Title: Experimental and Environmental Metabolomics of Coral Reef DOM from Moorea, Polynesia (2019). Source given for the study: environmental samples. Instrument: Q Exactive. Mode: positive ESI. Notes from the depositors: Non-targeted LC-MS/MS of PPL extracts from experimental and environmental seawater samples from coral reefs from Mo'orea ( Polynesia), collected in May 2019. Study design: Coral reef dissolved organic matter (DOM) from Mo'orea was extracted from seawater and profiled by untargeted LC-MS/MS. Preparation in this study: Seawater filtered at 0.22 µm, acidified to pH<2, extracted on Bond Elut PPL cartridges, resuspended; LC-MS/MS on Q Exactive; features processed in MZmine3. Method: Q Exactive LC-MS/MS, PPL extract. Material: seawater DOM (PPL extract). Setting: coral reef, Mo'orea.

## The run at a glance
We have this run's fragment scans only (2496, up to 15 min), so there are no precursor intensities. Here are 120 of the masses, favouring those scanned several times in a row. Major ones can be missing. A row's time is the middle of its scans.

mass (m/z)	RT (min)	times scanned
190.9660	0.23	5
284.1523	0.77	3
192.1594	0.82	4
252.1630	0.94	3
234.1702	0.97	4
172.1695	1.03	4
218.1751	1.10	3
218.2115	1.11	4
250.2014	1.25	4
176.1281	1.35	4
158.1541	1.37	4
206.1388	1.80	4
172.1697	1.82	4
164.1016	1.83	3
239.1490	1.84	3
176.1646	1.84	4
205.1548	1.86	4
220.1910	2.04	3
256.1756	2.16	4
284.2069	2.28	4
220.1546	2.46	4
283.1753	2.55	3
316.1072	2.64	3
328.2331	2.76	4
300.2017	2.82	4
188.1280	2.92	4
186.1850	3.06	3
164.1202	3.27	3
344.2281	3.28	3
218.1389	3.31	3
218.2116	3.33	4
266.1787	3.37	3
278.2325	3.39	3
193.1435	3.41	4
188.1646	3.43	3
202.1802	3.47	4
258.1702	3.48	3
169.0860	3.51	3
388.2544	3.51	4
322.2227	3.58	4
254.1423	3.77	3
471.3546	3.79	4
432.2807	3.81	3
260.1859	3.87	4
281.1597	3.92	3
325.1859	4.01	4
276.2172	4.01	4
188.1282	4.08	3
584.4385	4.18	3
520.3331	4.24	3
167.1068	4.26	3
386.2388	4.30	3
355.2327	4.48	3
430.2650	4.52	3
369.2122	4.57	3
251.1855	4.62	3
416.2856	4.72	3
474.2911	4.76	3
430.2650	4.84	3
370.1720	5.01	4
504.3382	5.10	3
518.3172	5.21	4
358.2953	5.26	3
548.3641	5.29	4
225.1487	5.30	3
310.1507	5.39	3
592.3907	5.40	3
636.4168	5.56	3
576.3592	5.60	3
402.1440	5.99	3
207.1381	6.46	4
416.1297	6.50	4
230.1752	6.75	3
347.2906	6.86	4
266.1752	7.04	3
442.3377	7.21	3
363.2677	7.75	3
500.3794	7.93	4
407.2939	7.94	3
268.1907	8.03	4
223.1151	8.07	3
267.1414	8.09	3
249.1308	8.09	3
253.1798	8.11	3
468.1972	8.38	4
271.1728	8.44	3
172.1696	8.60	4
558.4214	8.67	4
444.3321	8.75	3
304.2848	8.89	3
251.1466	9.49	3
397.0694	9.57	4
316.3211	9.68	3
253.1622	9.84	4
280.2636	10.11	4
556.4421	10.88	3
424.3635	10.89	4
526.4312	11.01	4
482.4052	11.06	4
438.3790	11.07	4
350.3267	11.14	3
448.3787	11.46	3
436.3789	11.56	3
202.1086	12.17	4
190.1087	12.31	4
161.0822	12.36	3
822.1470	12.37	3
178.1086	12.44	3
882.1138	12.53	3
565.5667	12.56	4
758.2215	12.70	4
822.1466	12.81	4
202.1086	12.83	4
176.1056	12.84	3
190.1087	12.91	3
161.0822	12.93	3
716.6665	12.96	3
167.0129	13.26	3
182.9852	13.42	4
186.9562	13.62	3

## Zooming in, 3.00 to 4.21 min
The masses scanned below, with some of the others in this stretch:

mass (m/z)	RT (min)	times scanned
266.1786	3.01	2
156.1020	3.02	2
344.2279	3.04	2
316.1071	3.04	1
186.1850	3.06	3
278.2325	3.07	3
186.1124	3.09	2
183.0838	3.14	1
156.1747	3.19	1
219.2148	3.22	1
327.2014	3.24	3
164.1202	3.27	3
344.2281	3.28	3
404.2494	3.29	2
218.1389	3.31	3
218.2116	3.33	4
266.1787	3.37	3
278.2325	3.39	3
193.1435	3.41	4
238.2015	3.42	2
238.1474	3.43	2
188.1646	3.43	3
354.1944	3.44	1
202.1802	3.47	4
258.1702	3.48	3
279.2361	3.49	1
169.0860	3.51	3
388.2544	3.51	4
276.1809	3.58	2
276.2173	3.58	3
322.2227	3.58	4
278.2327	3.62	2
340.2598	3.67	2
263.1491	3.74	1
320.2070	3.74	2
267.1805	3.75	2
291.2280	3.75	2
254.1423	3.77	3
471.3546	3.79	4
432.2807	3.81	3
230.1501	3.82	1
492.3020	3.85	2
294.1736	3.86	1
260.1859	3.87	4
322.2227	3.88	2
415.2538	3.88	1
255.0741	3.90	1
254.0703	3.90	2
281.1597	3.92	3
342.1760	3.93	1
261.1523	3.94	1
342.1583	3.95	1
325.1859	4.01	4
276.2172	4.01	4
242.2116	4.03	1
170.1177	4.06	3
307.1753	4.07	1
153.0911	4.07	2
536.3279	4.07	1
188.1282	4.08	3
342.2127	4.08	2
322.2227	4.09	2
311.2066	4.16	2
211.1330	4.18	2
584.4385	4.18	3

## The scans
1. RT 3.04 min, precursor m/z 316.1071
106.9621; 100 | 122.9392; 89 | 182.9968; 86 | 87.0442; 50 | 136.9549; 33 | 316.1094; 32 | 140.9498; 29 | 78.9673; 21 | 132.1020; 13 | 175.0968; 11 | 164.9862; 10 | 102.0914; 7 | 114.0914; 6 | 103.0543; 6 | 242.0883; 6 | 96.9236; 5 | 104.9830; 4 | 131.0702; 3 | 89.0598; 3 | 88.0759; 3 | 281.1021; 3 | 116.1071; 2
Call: By mass alone: 132.1020 C6H14NO2+, 114.0914 C6H12NO+, 103.0543 C8H7+, 102.0914 C5H12NO+, 87.0442 C4H7O2+.

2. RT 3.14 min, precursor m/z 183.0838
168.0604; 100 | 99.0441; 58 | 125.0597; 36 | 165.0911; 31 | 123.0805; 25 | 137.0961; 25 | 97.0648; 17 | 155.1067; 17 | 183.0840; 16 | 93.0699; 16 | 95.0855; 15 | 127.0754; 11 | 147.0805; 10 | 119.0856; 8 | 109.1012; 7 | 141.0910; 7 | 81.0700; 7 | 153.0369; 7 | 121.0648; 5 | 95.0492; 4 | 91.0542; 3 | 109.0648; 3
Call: Best ion formula, uncertain: C10H15OS+.
Peak assignments: 81.0700 = C6H9+ (loss of C4H6OS); 93.0699 = C7H9+ (loss of C3H6OS); 95.0492 = C6H7O+ (loss of C4H8S); 95.0855 = C7H11+ (loss of C3H4OS); 97.0648 = C6H9O+ (loss of C4H6S); 109.1012 = C8H13+ (loss of C2H2OS); 119.0856 = C9H11+ (loss of CH4OS); 121.0648 = C8H9O+ (loss of C2H6S); 123.0805 = C8H11O+ (loss of C2H4S); 137.0961 = C9H13O+ (loss of CH2S); 147.0805 = C10H11O+; 153.0369 = C8H9OS+ (loss of C2H6); 168.0604 = C9H12OS+•; 183.0840 = precursor

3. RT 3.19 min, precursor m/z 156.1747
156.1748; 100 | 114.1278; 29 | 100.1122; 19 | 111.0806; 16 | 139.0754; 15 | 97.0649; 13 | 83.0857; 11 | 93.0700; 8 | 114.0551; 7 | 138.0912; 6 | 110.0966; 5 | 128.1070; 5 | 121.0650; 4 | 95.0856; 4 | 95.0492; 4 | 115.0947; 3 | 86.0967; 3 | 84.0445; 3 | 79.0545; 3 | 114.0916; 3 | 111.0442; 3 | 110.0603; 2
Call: Ion formula C10H22N+; adduct and structure open.

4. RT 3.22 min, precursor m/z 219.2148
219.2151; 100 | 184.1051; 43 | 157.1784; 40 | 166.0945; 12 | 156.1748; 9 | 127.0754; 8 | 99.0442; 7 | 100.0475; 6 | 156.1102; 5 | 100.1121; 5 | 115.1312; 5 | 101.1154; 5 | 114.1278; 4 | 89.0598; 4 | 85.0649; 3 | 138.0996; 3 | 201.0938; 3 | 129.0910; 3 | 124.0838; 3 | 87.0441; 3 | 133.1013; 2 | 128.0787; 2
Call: Best ion formula, uncertain: C12H28NO2+. What was isolated is the M+1 isotope of that ion.

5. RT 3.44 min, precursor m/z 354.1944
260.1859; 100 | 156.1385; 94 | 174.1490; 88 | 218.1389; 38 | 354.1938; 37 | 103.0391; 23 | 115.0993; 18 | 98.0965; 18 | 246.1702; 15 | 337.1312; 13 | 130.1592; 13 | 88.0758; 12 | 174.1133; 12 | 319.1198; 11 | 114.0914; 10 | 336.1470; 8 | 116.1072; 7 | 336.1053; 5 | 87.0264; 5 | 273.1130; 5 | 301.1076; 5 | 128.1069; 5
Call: Ranked ion formulas (unconfirmed): C15H32NO6S+ 0.58. Assuming C15H32NO6S+: peaks explained: 260.1859 C13H26NO4+, 246.1702 C12H24NO4+, 218.1389 C10H20NO4+, 174.1490 C9H20NO2+, 174.1133 C8H16NO3+, 156.1385 C9H18NO+, 130.1592 C8H20N+, 128.1069 C7H14NO+, 116.1072 C6H14NO+, 114.0914 C6H12NO+, 103.0391 C4H7O3+, 98.0965 C6H12N+, 88.0758 C4H10NO+, 87.0264 C4H7S+.

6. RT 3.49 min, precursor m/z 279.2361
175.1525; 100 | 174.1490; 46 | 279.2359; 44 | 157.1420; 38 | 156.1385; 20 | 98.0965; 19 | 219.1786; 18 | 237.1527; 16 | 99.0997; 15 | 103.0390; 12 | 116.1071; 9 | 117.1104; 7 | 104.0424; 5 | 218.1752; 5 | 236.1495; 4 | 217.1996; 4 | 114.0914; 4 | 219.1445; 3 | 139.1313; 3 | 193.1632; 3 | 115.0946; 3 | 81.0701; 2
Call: No confident match or formula.

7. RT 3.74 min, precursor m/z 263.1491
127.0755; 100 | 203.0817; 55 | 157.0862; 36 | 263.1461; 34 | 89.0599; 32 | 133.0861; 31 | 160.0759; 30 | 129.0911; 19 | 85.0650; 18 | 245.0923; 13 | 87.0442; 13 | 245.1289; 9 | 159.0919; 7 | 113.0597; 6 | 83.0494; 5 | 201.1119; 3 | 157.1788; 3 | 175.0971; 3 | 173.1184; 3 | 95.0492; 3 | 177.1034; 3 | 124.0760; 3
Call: Likely formula C12H22O6 ([M+H]+, ion C12H23O6+).
Peak assignments: 83.0494 = C5H7O+ (loss of C7H16O5); 85.0650 = C5H9O+ (loss of C7H14O5); 87.0442 = C4H7O2+ (loss of C8H16O4); 89.0599 = C4H9O2+ (loss of C8H14O4); 113.0597 = C6H9O2+ (loss of C6H14O4); 127.0755 = C7H11O2+ (loss of C5H12O4); 129.0911 = C7H13O2+ (loss of C5H10O4); 133.0861 = C6H13O3+ (loss of C6H10O3); 157.0862 = C8H13O3+ (loss of C4H10O3); 263.1461 = precursor

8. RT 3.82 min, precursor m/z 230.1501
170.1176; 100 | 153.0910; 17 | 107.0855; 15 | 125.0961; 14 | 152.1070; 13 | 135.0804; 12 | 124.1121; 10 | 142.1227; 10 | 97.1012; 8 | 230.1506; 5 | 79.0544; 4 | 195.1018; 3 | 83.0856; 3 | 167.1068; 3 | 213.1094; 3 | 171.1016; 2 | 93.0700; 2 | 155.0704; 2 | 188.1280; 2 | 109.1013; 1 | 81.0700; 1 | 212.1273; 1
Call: Likely formula C10H19N3O3 ([M+H]+, ion C10H20N3O3+).
Candidates for C10H19N3O3 [M+H]+, with the chance of each: NC(=O)CCCCCCCC(=O)NC(N)=O (in silico), p=0.19; not listed, p=0.81
Peak assignments: 97.1012 = C7H13+ (loss of C3H7N3O3); 107.0855 = C8H11+ (loss of C2H9N3O3); 124.1121 = C8H14N+ (loss of C2H6N2O3); 125.0961 = C8H13O+ (loss of C2H7N3O2); 135.0804 = C9H11O+; 142.1227 = C8H16NO+ (loss of C2H4N2O2); 152.1070 = C9H14NO+ (loss of CH6N2O2); 153.0910 = C9H13O2+ (loss of CH7N3O); 170.1176 = C9H16NO2+ (loss of CH4N2O); 230.1506 = precursor

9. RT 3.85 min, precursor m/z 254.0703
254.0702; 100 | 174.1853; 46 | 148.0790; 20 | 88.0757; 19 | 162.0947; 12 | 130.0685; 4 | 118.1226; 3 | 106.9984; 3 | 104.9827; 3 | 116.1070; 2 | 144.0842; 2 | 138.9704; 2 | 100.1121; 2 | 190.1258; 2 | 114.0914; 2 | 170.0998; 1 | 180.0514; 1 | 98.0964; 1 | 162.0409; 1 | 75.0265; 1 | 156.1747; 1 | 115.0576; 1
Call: By mass alone: 118.1226 C6H16NO+, 116.1070 C6H14NO+, 88.0757 C4H10NO+.

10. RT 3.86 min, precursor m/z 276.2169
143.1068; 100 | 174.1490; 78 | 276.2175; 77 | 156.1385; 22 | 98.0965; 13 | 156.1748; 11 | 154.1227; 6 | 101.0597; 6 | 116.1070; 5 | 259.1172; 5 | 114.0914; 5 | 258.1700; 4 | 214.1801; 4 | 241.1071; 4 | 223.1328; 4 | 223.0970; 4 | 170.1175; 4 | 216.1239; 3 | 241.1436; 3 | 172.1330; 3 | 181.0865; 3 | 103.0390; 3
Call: Best ion formula, uncertain: C14H30NO4+.
Peak assignments: 98.0965 = C6H12N+ (loss of C8H18O4); 101.0597 = C5H9O2+ (loss of C9H21NO2); 114.0914 = C6H12NO+ (loss of C8H18O3); 116.1070 = C6H14NO+ (loss of C8H16O3); 143.1068 = C8H15O2+ (loss of C6H15NO2); 156.1385 = C9H18NO+ (loss of C5H12O3); 156.1748 = C10H22N+ (loss of C4H8O4); 174.1490 = C9H20NO2+ (loss of C5H10O2); 276.2175 = precursor

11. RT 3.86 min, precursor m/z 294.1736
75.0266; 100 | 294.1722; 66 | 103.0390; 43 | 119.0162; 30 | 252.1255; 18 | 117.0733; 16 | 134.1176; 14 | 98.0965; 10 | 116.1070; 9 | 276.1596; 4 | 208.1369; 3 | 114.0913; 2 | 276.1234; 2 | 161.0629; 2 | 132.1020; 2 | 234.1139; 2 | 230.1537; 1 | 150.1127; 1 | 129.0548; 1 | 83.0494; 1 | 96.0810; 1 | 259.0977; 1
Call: Ranked ion formulas (unconfirmed): C13H28NO4S+ 0.82. Top candidate: [M+H]+ of C13H27NO4S. Assuming C13H28NO4S+: fragment formulas: 134.1176 C6H16NO2+, 119.0162 C4H7O2S+, 117.0733 C6H13S+, 116.1070 C6H14NO+, 103.0390 C4H7O3+, 98.0965 C6H12N+, 75.0266 C3H7S+.

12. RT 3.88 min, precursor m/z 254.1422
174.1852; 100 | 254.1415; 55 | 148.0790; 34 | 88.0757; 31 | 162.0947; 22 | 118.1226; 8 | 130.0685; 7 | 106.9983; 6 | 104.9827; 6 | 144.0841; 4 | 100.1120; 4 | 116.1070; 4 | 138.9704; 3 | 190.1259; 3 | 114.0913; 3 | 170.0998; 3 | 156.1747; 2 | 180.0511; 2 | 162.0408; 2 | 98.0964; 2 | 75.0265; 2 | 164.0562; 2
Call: Precursor loses SO3 to 174.1852. Ranked ion formulas (unconfirmed): C10H24NO4S+ 0.71. Assuming C10H24NO4S+: fragment formulas: 174.1852 C10H24NO+, 162.0947 C7H16NOS+, 148.0790 C6H14NOS+, 144.0841 C7H14NS+, 130.0685 C6H12NS+, 118.1226 C6H16NO+, 100.1120 C6H14N+, 88.0757 C4H10NO+.

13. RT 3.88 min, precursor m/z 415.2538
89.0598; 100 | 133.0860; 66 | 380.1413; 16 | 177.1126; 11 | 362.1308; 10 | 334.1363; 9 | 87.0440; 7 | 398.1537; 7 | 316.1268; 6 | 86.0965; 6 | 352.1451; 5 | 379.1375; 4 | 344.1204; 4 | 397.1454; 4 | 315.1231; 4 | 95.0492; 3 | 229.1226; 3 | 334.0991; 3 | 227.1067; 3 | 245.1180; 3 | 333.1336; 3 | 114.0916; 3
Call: [M+H]+ of C18H38O10, probably Nonaethylene glycol, OCCOCCOCCOCCOCCOCCOCCOCCOCCO.
Candidates for C18H38O10 [M+H]+, with the chance of each: Nonaethylene glycol, OCCOCCOCCOCCOCCOCCOCCOCCOCCO, p=0.80; not listed, p=0.20
Peak assignments: 87.0440 = C4H7O2+; 89.0598 = C4H9O2+ from *CCOCCO; 133.0860 = C6H13O3+ from *CCOCCOCCO; 177.1126 = C8H17O4+ from *CCOCCOCCOCCO

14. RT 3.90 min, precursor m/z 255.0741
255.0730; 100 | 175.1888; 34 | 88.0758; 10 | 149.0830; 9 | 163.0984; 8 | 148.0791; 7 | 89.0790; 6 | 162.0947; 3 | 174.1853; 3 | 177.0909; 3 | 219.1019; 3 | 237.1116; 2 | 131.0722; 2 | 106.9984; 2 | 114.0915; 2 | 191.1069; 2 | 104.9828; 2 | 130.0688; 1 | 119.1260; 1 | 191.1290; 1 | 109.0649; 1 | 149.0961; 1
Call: By mass alone: 163.0984 C8H11N4+, 114.0915 C6H12NO+, 88.0758 C4H10NO+.

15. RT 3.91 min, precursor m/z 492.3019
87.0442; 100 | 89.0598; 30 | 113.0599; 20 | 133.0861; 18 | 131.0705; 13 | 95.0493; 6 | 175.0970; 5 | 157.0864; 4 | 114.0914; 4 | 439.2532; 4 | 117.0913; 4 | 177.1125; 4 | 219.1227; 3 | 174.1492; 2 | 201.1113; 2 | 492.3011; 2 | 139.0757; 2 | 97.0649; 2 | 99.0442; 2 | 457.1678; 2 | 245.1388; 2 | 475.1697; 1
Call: Tentatively OCCOCCOCCOCCOCCOOCCOCCOCCOCCOCCO or a related isomer (C20H42O12, [M+NH4]+).
Candidates for C20H42O12 [M+NH4]+, with the chance of each: OCCOCCOCCOCCOCCOOCCOCCOCCOCCOCCO, p=0.20; not listed, p=0.80
Peak assignments: 87.0442 = C4H7O2+; 89.0598 = C4H9O2+; 95.0493 = C6H7O+; 113.0599 = C6H9O2+; 131.0705 = C6H11O3+; 133.0861 = C6H13O3+; 157.0864 = C8H13O3+; 175.0970 = C8H15O4+; 492.3011 = precursor

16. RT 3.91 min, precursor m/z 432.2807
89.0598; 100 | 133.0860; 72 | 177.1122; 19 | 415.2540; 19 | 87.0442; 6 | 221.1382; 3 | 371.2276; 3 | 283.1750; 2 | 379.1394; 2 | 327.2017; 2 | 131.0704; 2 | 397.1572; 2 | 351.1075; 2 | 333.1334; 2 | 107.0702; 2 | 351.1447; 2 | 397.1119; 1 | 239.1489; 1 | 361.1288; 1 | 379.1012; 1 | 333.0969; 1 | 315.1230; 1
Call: Appears at about the same time as scan 13, and the two masses fit one molecule, C18H38O10, as [M+H]+ there and [M+NH4]+ here. [M+NH4]+ of C18H38O10, probably Nonaethylene glycol, OCCOCCOCCOCCOCCOCCOCCOCCOCCO. Likely class: Organooxygen compounds.
Candidates for C18H38O10 [M+NH4]+, with the chance of each: Nonaethylene glycol, OCCOCCOCCOCCOCCOCCOCCOCCOCCO, p=0.88; not listed, p=0.12
Peak assignments: 87.0442 = C4H7O2+; 89.0598 = C4H9O2+ from *CCOCCO; 133.0860 = C6H13O3+ from *CCOCCOCCO; 177.1122 = C8H17O4+ from *CCOCCOCCOCCO; 415.2540 = C18H39O10+ (loss of NH3)

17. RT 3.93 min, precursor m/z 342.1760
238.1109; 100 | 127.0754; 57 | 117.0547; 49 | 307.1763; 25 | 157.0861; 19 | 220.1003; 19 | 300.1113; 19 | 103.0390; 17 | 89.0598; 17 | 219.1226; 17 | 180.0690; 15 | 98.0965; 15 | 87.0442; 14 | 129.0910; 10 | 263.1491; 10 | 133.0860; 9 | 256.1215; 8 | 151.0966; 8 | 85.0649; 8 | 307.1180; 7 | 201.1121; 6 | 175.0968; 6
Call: Likely formula C13H24O9 ([M+NH4]+, ion C13H28NO9+). This scan alone may not settle the call.
Candidates for C13H24O9 [M+NH4]+, with the chance of each: COC(=O)COCCOCCOCCOCCOCC(=O)O, p=0.44; not listed, p=0.56
Peak assignments: 85.0649 = C5H9O+; 87.0442 = C4H7O2+; 89.0598 = C4H9O2+; 103.0390 = C4H7O3+; 117.0547 = C5H9O3+; 127.0754 = C7H11O2+; 129.0910 = C7H13O2+; 133.0860 = C6H13O3+; 151.0966 = C6H15O4+ (loss of C7H13NO5); 157.0861 = C8H13O3+; 175.0968 = C8H15O4+ (loss of C5H13NO5); 201.1121 = C10H17O4+; 219.1226 = C10H19O5+ (loss of C3H9NO4); 263.1491 = C12H23O6+ (loss of CH5NO3)

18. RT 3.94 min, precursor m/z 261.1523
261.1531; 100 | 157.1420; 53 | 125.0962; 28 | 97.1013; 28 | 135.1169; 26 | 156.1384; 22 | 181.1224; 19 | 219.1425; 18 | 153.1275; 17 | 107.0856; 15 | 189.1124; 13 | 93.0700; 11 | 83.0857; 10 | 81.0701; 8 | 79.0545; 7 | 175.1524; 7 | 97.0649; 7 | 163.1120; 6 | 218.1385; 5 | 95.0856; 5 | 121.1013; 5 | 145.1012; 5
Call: Best ion formula, uncertain: C12H22NO5+. What was isolated is the M+1 isotope of that ion.

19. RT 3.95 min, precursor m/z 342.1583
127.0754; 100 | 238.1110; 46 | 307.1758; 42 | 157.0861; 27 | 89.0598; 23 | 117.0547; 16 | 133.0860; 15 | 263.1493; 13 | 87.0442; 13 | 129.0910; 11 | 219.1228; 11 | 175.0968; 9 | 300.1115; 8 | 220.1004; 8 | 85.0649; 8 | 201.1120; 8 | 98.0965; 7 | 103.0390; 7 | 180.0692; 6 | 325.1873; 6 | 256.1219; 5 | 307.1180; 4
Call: By mass alone: 157.0861 C8H13O3+, 133.0860 C6H13O3+, 129.0910 C7H13O2+, 127.0754 C7H11O2+, 117.0547 C5H9O3+, 103.0390 C4H7O3+, 98.0965 C6H12N+, 89.0598 C4H9O2+, 87.0442 C4H7O2+, 85.0649 C5H9O+.

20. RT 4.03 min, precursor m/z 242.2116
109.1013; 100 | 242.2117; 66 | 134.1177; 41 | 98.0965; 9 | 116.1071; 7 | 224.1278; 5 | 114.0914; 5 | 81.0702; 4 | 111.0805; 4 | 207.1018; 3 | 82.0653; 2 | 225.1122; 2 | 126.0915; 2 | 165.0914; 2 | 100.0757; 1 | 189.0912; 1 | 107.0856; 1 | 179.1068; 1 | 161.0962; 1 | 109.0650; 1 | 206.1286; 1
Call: Likely formula C14H27NO2 ([M+H]+, ion C14H28NO2+).
Peak assignments: 81.0702 = C6H9+ (loss of C8H19NO2); 98.0965 = C6H12N+ (loss of C8H16O2); 109.1013 = C8H13+ (loss of C6H15NO2); 114.0914 = C6H12NO+ (loss of C8H16O); 116.1071 = C6H14NO+ (loss of C8H14O); 134.1177 = C6H16NO2+ (loss of C8H12); 242.2117 = precursor

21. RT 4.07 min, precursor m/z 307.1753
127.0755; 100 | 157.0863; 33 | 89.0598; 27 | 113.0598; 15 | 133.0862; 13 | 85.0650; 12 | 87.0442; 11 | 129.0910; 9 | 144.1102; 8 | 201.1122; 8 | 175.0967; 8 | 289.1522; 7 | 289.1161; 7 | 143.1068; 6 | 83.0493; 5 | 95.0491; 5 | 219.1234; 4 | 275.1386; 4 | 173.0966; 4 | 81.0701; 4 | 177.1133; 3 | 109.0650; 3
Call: Best ion formula, uncertain: C14H27O7+.
Peak assignments: 83.0493 = C5H7O+; 85.0650 = C5H9O+; 87.0442 = C4H7O2+; 89.0598 = C4H9O2+; 95.0491 = C6H7O+; 113.0598 = C6H9O2+ (loss of C8H18O5); 127.0755 = C7H11O2+ (loss of C7H16O5); 129.0910 = C7H13O2+ (loss of C7H14O5); 133.0862 = C6H13O3+ (loss of C8H14O4); 143.1068 = C8H15O2+ (loss of C6H12O5); 157.0863 = C8H13O3+ (loss of C6H14O4); 175.0967 = C8H15O4+ (loss of C6H12O3); 201.1122 = C10H17O4+ (loss of C4H10O3)

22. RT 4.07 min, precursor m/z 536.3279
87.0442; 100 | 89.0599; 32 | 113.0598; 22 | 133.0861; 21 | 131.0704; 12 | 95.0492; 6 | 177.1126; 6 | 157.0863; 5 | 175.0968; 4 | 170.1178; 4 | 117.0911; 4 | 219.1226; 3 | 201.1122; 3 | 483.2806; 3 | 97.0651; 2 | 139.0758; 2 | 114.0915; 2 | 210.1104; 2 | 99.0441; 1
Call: Likely formula C22H46O13 ([M+NH4]+, ion C22H50NO13+). Likely class: Organooxygen compounds.
Peak assignments: 87.0442 = C4H7O2+; 89.0599 = C4H9O2+; 95.0492 = C6H7O+; 113.0598 = C6H9O2+; 131.0704 = C6H11O3+; 133.0861 = C6H13O3+; 157.0863 = C8H13O3+; 175.0968 = C8H15O4+; 177.1126 = C8H17O4+

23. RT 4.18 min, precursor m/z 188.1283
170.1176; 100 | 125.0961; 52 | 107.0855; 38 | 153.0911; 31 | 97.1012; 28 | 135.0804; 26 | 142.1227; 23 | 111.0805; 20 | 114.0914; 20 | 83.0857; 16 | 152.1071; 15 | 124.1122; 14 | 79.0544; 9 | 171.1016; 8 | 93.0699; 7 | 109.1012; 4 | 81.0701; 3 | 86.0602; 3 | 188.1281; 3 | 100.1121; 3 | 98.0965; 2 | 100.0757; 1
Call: Tentatively 9-amino-9-oxononanoic acid, NC(=O)CCCCCCCC(=O)O (C9H17NO3, [M+H]+).
Candidates for C9H17NO3 [M+H]+, with the chance of each: 9-amino-9-oxononanoic acid, NC(=O)CCCCCCCC(=O)O, p=0.53; 8-amino-7-oxononanoic acid, CC(N)C(=O)CCCCCC(=O)O, p=0.07; 8-amino-2-methyl-8-oxooctanoic acid, CC(CCCCCC(N)=O)C(=O)O, p=0.05; not listed, p=0.35
Peak assignments: 79.0544 = C6H7+; 83.0857 = C6H11+ (loss of C3H7NO3); 93.0699 = C7H9+; 97.1012 = C7H13+ (loss of C2H5NO3); 107.0855 = C8H11+; 111.0805 = C7H11O+ (loss of C2H7NO2); 114.0914 = C6H12NO+ (loss of C3H6O2); 124.1122 = C8H14N+ (loss of CH2O2 + H2O); 125.0961 = C8H13O+ (loss of CH5NO2); 135.0804 = C9H11O+ (loss of 2 H2O + NH3); 142.1227 = C8H16NO+ (loss of CH2O2); 152.1071 = C9H14NO+ (loss of 2 H2O); 153.0911 = C9H13O2+ (loss of H2O + NH3); 170.1176 = C9H16NO2+ (loss of H2O); 171.1016 = C9H15O3+ (loss of NH3); 188.1281 = precursor

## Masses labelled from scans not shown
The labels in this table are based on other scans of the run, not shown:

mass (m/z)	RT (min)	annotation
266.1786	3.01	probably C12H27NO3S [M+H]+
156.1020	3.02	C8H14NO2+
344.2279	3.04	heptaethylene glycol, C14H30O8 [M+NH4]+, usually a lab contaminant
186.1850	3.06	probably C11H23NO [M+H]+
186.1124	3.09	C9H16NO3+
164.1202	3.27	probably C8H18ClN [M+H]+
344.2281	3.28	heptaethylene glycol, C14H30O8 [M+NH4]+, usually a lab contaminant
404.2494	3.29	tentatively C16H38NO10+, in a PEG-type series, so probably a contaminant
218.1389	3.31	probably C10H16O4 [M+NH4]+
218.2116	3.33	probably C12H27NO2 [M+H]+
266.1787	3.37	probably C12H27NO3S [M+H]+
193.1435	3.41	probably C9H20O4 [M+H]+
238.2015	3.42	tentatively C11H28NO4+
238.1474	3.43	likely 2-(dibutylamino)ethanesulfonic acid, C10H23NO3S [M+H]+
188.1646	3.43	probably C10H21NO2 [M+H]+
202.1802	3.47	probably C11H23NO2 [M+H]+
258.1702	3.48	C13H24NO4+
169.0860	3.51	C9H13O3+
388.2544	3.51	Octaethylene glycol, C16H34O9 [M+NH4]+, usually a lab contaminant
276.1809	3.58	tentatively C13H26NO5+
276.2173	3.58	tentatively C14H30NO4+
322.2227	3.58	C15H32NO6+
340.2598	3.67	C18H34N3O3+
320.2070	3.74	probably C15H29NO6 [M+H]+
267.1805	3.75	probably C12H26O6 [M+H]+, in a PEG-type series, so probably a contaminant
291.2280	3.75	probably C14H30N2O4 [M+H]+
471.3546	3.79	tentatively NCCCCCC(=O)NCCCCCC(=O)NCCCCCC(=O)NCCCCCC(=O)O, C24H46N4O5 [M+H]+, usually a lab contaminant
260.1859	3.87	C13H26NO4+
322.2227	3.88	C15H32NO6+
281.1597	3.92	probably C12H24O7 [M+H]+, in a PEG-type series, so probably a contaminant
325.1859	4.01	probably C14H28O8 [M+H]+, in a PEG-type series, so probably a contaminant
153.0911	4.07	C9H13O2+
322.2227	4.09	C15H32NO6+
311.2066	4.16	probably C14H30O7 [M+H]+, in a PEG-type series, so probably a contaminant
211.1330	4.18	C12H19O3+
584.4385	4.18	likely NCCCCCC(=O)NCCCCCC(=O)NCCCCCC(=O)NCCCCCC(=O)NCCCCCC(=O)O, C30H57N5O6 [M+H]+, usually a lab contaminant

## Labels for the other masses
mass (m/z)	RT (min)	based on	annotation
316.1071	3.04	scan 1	unlabelled
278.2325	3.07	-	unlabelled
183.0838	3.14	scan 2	tentatively C10H15OS+
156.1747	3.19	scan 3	probably C10H22N+
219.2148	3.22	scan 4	perhaps an isotope peak of C12H28NO2+
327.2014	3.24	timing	probably [M+H]+ of the molecule that gives 344.2281 (heptaethylene glycol), usually a lab contaminant
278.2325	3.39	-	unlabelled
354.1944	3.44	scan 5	unlabelled
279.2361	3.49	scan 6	unlabelled
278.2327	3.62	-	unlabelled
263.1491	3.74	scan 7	probably C12H22O6 [M+H]+
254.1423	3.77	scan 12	unlabelled
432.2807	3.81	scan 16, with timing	probably [M+NH4]+ of the molecule that gives 415.2538 (likely Nonaethylene glycol), usually a lab contaminant
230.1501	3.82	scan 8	probably C10H19N3O3 [M+H]+
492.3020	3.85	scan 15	tentatively OCCOCCOCCOCCOCCOOCCOCCOCCOCCOCCO or an isomer, C20H42O12 [M+NH4]+, usually a lab contaminant
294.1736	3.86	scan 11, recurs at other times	unlabelled (perhaps background, or a peak's tail)
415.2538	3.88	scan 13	likely Nonaethylene glycol, C18H38O10 [M+H]+, usually a lab contaminant
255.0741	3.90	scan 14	unlabelled
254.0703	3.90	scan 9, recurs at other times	unlabelled (perhaps background, or a peak's tail)
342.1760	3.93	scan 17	probably C13H24O9 [M+NH4]+
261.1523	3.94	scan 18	perhaps an isotope peak of C12H22NO5+
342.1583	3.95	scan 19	unlabelled
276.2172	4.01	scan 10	tentatively C14H30NO4+
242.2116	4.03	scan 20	probably C14H27NO2 [M+H]+
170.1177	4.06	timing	probably [M+H-H2O]+ of the molecule that gives 188.1282 (tentatively 9-amino-9-oxononanoic acid)
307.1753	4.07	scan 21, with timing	probably [M+H-H2O]+ of the molecule that gives 325.1859 (C14H28O8), in a PEG-type series, so probably a contaminant
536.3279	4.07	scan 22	probably C22H46O13 [M+NH4]+, in a PEG-type series, so probably a contaminant
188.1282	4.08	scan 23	tentatively 9-amino-9-oxononanoic acid, C9H17NO3 [M+H]+
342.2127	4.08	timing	probably [M+NH4]+ of the molecule that gives 325.1859 (C14H28O8), in a PEG-type series, so probably a contaminant

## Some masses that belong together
- At 3.28 min, 2 masses probably come from one molecule, heptaethylene glycol (C14H30O8), usually a lab contaminant: 344.2281 [M+NH4]+ and 327.2014 [M+H]+.
- At 3.88 min, 2 masses probably come from one molecule, likely Nonaethylene glycol (C18H38O10), usually a lab contaminant: 415.2538 [M+H]+ and 432.2807 [M+NH4]+.
- At 4.01 min, 3 masses probably come from one molecule, C14H28O8, in a PEG-type series, so probably a contaminant: 325.1859 [M+H]+, 342.2127 [M+NH4]+ and 307.1753 [M+H-H2O]+.
- At 4.08 min, 2 masses probably come from one molecule, tentatively 9-amino-9-oxononanoic acid (C9H17NO3): 188.1282 [M+H]+ and 170.1177 [M+H-H2O]+.